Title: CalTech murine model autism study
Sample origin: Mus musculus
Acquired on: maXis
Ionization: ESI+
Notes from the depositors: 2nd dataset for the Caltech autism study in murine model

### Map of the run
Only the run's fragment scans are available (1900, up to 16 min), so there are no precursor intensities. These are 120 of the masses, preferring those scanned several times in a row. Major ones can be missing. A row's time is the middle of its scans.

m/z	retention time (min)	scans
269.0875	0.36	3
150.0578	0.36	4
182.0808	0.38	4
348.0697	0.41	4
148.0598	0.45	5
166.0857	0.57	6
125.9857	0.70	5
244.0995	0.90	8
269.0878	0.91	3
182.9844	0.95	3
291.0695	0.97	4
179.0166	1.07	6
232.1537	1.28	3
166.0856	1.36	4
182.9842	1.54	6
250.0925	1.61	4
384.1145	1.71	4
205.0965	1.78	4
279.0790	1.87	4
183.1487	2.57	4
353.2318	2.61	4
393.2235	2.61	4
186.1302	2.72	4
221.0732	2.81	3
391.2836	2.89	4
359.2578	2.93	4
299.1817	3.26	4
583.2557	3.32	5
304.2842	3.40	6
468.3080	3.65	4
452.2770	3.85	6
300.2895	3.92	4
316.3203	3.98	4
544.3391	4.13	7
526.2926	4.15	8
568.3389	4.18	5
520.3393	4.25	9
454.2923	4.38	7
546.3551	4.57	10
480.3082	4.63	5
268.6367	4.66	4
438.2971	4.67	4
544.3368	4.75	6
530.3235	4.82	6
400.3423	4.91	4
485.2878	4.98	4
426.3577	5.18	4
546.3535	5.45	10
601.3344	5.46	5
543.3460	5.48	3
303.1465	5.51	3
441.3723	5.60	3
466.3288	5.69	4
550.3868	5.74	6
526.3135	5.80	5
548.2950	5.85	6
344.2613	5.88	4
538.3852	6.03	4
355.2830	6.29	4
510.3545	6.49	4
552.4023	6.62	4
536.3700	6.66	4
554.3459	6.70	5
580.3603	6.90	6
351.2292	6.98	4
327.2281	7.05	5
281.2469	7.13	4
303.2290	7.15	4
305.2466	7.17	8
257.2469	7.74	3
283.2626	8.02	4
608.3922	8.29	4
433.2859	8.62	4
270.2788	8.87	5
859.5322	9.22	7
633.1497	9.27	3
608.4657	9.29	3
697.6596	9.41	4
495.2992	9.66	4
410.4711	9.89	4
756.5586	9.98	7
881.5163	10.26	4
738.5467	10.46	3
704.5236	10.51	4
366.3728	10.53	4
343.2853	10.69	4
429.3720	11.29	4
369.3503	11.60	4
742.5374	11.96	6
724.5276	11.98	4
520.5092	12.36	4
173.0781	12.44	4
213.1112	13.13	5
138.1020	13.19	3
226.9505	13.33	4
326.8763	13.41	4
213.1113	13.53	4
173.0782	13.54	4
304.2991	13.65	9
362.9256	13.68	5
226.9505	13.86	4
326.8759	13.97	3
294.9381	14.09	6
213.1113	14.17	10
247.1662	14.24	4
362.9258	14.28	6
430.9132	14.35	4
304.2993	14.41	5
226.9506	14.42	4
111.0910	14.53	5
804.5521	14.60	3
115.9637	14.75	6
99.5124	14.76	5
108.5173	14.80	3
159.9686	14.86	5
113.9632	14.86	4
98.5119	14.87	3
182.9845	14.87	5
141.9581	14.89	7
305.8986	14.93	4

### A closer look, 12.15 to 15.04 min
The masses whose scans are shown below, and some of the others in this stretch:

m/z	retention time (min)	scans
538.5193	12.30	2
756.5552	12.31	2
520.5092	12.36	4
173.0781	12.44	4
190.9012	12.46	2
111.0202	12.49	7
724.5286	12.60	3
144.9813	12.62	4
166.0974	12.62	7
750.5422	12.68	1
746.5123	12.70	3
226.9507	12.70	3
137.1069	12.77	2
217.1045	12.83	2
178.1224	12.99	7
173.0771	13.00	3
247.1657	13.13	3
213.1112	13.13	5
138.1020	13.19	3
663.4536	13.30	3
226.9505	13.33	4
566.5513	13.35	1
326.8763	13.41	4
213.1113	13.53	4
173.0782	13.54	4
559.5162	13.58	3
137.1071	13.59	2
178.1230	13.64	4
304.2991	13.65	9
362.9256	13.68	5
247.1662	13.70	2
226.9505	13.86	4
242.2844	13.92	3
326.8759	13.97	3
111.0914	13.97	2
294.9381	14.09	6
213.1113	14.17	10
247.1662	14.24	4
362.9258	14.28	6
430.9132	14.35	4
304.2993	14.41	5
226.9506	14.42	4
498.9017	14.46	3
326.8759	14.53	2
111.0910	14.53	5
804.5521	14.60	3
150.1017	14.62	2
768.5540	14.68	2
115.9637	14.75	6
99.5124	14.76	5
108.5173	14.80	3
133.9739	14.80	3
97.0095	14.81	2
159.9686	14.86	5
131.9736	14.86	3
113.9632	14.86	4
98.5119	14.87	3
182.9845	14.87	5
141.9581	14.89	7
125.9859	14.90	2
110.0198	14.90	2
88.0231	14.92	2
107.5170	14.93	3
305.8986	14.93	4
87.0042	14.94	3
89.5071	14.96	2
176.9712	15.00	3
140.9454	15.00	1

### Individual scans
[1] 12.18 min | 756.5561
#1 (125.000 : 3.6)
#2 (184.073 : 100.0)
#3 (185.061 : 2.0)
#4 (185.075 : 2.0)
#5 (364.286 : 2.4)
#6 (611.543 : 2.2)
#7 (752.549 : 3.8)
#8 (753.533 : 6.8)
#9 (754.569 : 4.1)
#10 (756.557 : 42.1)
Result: [M+H]+ of PC 34:3, C42H78NO8P (rule-based lipid annotation). Sum composition; the individual chains are not resolved.
Annotated peaks:
  756.557: precursor
  184.073: C5H15NO4P+

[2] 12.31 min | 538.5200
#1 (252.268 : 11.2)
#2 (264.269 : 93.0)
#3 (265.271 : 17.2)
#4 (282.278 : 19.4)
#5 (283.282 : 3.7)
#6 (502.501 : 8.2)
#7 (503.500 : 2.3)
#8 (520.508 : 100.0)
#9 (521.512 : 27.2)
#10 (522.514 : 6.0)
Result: [M+H]+ of Cer 18:1;O2/16:0, C34H67NO3 (rule-based lipid annotation).
Annotated peaks:
  520.508: C34H66NO2+
  502.501: C34H64NO+
  282.278: C18H36NO+
  264.269: C18H34N+
  252.268: C17H34N+

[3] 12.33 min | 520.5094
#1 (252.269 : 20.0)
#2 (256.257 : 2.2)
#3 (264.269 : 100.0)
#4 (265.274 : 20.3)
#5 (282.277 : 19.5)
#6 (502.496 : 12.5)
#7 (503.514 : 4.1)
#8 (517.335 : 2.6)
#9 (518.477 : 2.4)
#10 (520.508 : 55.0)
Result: Elutes with scan 2, and the two masses fit one molecule, C34H67NO3, as [M+H]+ there and [M+H-H2O]+ here. So this ion is probably C34H66NO2+.
Annotated peaks:
  520.508: precursor
  502.496: C34H64NO+
  282.277: C18H36NO+
  264.269: C18H34N+
  252.269: C17H34N+

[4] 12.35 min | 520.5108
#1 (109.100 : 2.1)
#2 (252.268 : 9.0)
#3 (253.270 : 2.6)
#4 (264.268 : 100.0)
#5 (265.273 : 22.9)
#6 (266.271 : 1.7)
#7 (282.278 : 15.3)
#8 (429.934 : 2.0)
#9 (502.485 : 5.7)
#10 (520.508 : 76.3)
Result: Elutes with scan 2, and together they fit one molecule, C34H67NO3, as [M+H]+ there and [M+H-H2O]+ here. So this ion is probably C34H66NO2+.
Annotated peaks:
  520.508: precursor
  282.278: C18H36NO+
  264.268: C18H34N+
  252.268: C17H34N+

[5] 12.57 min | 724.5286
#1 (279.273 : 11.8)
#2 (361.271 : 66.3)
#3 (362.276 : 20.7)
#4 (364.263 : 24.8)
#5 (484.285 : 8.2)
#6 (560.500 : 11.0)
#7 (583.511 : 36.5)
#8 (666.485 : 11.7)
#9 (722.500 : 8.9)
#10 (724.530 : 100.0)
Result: Ion formula C41H75NO7P+; adduct and structure open. (p = 0.99). Likely class: Glycerophospholipids.
Annotated peaks:
  724.530: precursor
  666.485: C38H69NO6P+
  583.511: C39H67O3+
  484.285: C25H43NO6P+
  361.271: C23H37O3+

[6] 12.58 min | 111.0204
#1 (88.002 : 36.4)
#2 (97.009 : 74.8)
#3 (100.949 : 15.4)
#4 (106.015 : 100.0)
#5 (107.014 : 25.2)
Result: Likely formula C2H7O3P ([M+H]+, ion C2H8O3P+). Much of the strong signal is not assigned to this ion.

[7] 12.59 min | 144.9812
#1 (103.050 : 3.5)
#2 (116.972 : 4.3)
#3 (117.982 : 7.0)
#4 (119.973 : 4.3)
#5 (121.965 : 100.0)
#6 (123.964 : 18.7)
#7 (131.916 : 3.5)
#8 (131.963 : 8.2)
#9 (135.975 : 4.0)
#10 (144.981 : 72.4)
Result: Likely inorganic or metal-containing ion. (p = 0.80)

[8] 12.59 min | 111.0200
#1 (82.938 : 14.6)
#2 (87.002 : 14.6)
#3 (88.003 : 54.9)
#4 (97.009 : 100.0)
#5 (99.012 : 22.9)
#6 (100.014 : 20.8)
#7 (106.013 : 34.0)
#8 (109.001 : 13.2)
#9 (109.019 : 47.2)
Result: Ion formula C2H8O3P+; adduct and structure open. A better scan would help confirm this. Much of the strong signal is not assigned to this ion.

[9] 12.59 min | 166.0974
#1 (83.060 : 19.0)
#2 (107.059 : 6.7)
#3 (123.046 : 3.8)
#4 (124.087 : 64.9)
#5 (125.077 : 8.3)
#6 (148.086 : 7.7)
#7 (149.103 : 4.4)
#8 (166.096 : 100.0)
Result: Likely formula C8H11N3O ([M+H]+, ion C8H12N3O+). (p = 0.92). Likely class: Organonitrogen compounds.
Candidates for C8H11N3O [M+H]+, with the chance of each:
  N-(4,6-dimethylpyrimidin-2-yl)acetamide, CC(=O)Nc1nc(C)cc(C)n1, p=0.05
  N-(2,5-dimethylpyrimidin-4-yl)acetamide, CC(=O)Nc1nc(C)ncc1C (in silico), p=0.05
  not listed, p=0.90
Annotated peaks:
  166.096: precursor
  148.086: C8H10N3+
  124.087: C6H10N3+
  107.059: C6H7N2+
  83.060: C4H7N2+

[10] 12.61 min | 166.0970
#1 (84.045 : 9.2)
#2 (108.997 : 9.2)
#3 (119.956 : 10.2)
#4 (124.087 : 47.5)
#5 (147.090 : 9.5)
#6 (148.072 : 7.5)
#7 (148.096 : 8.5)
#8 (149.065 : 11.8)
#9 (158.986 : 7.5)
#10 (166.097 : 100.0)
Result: Ion formula C8H12N3O+; adduct and structure open. A better scan would help confirm this.

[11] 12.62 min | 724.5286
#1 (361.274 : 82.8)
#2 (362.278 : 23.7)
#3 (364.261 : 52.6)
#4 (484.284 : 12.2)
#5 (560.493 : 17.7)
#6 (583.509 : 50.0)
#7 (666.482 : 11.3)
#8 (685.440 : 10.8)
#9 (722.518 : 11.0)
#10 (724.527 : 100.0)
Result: Ion formula C41H75NO7P+; adduct and structure open. (p = 0.99). Likely class: Glycerophospholipids.
Annotated peaks:
  724.527: precursor
  666.482: C38H69NO6P+
  583.509: C39H67O3+
  484.284: C25H43NO6P+
  361.274: C23H37O3+

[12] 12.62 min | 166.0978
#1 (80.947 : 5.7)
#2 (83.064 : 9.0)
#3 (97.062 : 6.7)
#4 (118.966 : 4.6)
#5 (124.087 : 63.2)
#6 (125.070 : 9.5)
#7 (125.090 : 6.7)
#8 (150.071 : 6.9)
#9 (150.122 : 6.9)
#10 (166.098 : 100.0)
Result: Likely formula C8H11N3O ([M+H]+, ion C8H12N3O+). (p = 0.84). Likely class: Organonitrogen compounds. A better scan would help confirm this.
Annotated peaks:
  166.098: precursor
  125.070: C6H9N2O+
  124.087: C6H10N3+

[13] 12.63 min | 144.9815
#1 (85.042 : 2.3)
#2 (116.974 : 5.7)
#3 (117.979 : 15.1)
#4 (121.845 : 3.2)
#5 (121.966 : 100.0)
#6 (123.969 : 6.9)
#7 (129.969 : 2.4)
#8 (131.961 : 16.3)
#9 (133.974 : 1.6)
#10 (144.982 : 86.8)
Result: Likely inorganic or metal-containing ion. (p = 0.80)

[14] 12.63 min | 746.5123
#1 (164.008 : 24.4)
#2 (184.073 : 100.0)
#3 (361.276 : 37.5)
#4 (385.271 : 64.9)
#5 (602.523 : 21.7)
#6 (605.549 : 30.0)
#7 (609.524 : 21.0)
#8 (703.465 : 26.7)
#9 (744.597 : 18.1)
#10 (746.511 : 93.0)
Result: Ion formula C41H74NNaO7P+; adduct and structure open. (p = 0.94). Likely class: Glycerophospholipids. This ion alone may not settle the call.
Annotated peaks:
  746.511: precursor
  703.465: C39H69NaO7P+
  361.276: C26H35N+•
  164.008: C2H8NNaO4P+

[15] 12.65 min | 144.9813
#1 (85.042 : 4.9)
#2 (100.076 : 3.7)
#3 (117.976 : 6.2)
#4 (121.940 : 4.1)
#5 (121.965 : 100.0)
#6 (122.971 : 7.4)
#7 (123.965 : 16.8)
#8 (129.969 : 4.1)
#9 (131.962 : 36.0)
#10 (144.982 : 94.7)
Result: Likely inorganic or metal-containing ion. (p = 0.80)

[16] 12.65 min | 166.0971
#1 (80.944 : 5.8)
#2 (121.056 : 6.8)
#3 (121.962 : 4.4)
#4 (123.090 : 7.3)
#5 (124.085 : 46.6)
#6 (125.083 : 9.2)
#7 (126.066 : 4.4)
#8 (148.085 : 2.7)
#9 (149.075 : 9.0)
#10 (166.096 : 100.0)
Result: Best ion formula, uncertain: C8H12N3O+. A better scan would help confirm this.

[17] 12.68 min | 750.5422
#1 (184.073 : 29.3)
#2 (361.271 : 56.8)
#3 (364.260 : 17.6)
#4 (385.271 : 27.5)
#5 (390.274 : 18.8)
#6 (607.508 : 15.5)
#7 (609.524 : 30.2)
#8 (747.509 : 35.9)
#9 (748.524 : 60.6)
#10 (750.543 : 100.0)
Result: Ion formula C43H77NO7P+; adduct and structure open. (p = 0.98). Likely class: Glycerophospholipids.
Annotated peaks:
  750.543: precursor
  609.524: C41H69O3+
  390.274: C20H41NO4P+
  361.271: C23H37O3+
  184.073: C5H15NO4P+

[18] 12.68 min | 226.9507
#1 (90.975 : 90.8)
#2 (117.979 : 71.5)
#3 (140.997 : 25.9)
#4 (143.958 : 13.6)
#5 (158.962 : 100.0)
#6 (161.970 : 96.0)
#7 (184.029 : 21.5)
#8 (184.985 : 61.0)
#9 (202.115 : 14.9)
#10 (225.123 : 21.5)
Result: Likely salt cluster ion. A better scan would help confirm this. (p = 0.78)

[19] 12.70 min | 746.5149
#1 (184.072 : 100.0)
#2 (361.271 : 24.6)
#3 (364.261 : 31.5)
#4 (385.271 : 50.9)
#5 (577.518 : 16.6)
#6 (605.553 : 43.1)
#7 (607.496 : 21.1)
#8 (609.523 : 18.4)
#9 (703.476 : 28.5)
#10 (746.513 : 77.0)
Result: Best ion formula, uncertain: C43H73NO7P+. (p = 0.74). Likely class: Glycerophospholipids. A better scan would help confirm this.
Annotated peaks:
  746.513: precursor
  609.523: C41H69O3+
  577.518: C37H69O4+
  361.271: C23H37O3+
  184.072: C5H15NO4P+

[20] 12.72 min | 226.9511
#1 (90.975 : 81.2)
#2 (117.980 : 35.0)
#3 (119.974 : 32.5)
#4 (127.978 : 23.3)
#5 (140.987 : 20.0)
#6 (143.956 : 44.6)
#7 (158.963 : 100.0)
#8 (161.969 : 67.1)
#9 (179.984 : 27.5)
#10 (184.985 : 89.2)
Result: Likely salt cluster ion. (p = 0.80)

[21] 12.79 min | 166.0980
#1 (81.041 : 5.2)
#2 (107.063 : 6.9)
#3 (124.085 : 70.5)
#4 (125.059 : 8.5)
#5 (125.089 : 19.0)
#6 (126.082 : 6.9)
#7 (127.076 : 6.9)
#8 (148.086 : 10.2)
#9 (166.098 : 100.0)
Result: Best ion formula, uncertain: C8H12N3O+. A better scan would help confirm this. (p = 0.55).
Annotated peaks:
  166.098: precursor
  148.086: C8H10N3+
  125.059: C5H7N3O+•
  124.085: C6H10N3+

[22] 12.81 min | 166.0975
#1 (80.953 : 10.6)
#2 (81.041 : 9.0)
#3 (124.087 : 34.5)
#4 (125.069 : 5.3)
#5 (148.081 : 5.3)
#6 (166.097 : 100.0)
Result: Likely formula C8H11N3O ([M+H]+, ion C8H12N3O+). (p = 0.83).
Candidates for C8H11N3O [M+H]+, with the chance of each:
  CC(=O)Nc1cc(C)cc(N)n1 (in silico), p=0.07
  N-methyl-N-(pyrazin-2-ylmethyl)acetamide, CC(=O)N(C)Cc1cnccn1, p=0.06
  not listed, p=0.87
Annotated peaks:
  166.097: precursor
  124.087: C6H10N3+

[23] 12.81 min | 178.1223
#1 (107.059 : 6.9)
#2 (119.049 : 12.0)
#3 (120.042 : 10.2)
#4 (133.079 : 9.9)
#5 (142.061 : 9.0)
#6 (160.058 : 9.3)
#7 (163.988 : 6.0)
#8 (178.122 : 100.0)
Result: Best ion formula, uncertain: C11H16NO+.

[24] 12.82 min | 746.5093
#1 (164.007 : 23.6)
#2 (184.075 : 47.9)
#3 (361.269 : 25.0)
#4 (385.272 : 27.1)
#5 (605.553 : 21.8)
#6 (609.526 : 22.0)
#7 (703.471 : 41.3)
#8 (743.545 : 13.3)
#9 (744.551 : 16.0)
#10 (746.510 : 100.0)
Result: Best ion formula, uncertain: C43H73NO7P+. (p = 0.78). Likely class: Glycerophospholipids.
Annotated peaks:
  746.510: precursor
  703.471: C41H68O7P+
  609.526: C41H69O3+
  184.075: C12H10NO+

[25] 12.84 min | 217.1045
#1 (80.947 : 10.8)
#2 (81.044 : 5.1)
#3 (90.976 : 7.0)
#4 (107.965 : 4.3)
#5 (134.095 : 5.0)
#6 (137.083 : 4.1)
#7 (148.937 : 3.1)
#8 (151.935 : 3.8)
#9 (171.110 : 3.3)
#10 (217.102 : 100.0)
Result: Likely inorganic or metal-containing ion. A better scan would help confirm this. (p = 0.78)

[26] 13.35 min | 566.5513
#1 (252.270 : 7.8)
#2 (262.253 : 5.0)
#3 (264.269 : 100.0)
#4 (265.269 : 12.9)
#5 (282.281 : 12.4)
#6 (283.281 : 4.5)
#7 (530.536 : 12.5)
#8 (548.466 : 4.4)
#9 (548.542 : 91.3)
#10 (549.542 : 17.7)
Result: The fragments point to ceramide: Cer 18:1;O2/18:0, C36H71NO3, [M+H]+.
Annotated peaks:
  548.542: C36H70NO2+
  264.269: C18H34N+
  262.253: C18H32N+
  252.270: C17H34N+

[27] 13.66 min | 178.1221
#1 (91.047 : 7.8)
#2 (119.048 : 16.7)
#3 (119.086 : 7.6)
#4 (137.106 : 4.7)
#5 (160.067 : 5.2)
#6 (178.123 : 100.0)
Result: Ion formula C11H16NO+; adduct and structure open. (p = 0.96).
Annotated peaks:
  178.123: precursor
  119.086: C9H11+
  119.048: C8H7O+

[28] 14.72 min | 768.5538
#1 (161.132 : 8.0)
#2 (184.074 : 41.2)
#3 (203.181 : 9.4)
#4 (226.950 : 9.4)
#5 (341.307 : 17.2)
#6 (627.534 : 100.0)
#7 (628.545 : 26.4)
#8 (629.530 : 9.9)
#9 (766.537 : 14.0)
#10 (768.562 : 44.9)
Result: Ion formula C43H79NO8P+; adduct and structure open. (p = 0.99). Likely class: Glycerophospholipids.
Annotated peaks:
  628.545: C37H75NO4P+
  627.534: C41H71O4+
  341.307: C24H39N+•
  184.074: C5H15NO4P+
  161.132: C12H17+

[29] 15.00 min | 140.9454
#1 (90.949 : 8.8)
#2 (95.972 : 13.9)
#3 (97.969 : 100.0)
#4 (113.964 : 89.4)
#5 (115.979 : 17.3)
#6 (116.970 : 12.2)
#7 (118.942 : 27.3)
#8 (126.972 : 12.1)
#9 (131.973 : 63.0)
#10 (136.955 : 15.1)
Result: Likely inorganic or metal-containing ion. (p = 0.80)

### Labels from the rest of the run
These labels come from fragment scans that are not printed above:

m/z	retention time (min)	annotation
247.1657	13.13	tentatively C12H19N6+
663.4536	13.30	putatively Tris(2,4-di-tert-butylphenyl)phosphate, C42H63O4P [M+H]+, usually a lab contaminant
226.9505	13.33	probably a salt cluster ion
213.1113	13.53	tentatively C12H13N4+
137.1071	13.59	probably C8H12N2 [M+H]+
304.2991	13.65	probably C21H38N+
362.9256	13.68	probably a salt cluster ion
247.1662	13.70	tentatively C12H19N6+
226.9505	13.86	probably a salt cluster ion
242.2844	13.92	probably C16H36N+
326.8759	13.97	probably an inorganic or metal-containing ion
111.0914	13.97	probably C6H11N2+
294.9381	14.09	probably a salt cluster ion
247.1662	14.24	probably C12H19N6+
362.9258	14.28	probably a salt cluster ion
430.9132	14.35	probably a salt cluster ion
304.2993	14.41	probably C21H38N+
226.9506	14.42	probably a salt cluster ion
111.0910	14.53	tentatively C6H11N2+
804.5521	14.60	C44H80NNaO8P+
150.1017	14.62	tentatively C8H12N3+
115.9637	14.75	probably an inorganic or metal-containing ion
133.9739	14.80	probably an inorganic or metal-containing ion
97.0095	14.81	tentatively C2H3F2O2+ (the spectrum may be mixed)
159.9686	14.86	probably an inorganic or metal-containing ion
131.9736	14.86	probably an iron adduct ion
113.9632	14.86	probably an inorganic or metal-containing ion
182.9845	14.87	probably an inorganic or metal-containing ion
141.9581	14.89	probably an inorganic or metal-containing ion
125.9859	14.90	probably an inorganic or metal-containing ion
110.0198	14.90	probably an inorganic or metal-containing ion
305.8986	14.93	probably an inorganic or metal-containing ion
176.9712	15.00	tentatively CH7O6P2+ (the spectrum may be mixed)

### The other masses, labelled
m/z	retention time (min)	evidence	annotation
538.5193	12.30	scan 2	Cer 18:1;O2/16:0, C34H67NO3 [M+H]+
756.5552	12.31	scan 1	PC 34:3, C42H78NO8P [M+H]+
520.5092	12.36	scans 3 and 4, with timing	probably [M+H-H2O]+ of the molecule that gives 538.5193 (Cer 18:1;O2/16:0)
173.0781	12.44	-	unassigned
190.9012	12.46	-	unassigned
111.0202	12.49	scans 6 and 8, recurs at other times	probably C2H7O3P [M+H]+ (the spectrum may be mixed) (perhaps background, or a peak's tail)
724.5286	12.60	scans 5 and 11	C41H75NO7P+
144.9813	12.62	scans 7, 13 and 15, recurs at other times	probably an inorganic or metal-containing ion (perhaps background, or a peak's tail)
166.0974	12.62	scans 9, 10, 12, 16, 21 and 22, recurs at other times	probably C8H11N3O [M+H]+ (perhaps background, or a peak's tail)
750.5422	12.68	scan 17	C43H77NO7P+
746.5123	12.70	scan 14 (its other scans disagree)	probably C41H74NNaO7P+
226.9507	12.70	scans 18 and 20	probably a salt cluster ion
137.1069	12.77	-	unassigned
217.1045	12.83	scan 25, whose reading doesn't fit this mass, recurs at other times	unassigned (perhaps background, or a peak's tail)
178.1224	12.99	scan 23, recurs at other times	tentatively C11H16NO+ (perhaps background, or a peak's tail)
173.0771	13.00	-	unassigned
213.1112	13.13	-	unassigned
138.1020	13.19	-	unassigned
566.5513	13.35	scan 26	Cer 18:1;O2/18:0, C36H71NO3 [M+H]+
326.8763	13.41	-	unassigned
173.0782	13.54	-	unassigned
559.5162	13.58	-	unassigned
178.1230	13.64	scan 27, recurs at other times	C11H16NO+ (perhaps background, or a peak's tail)
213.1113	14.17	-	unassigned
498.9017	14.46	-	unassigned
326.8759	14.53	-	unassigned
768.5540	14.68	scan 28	C43H79NO8P+
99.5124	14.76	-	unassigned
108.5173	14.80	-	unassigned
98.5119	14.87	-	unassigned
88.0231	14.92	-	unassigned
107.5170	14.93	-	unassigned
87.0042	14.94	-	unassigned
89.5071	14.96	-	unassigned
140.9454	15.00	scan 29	probably an inorganic or metal-containing ion

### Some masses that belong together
- At 12.30 min, 2 masses probably come from one molecule, Cer 18:1;O2/16:0 (C34H67NO3): 538.5193 [M+H]+ and 520.5092 [M+H-H2O]+.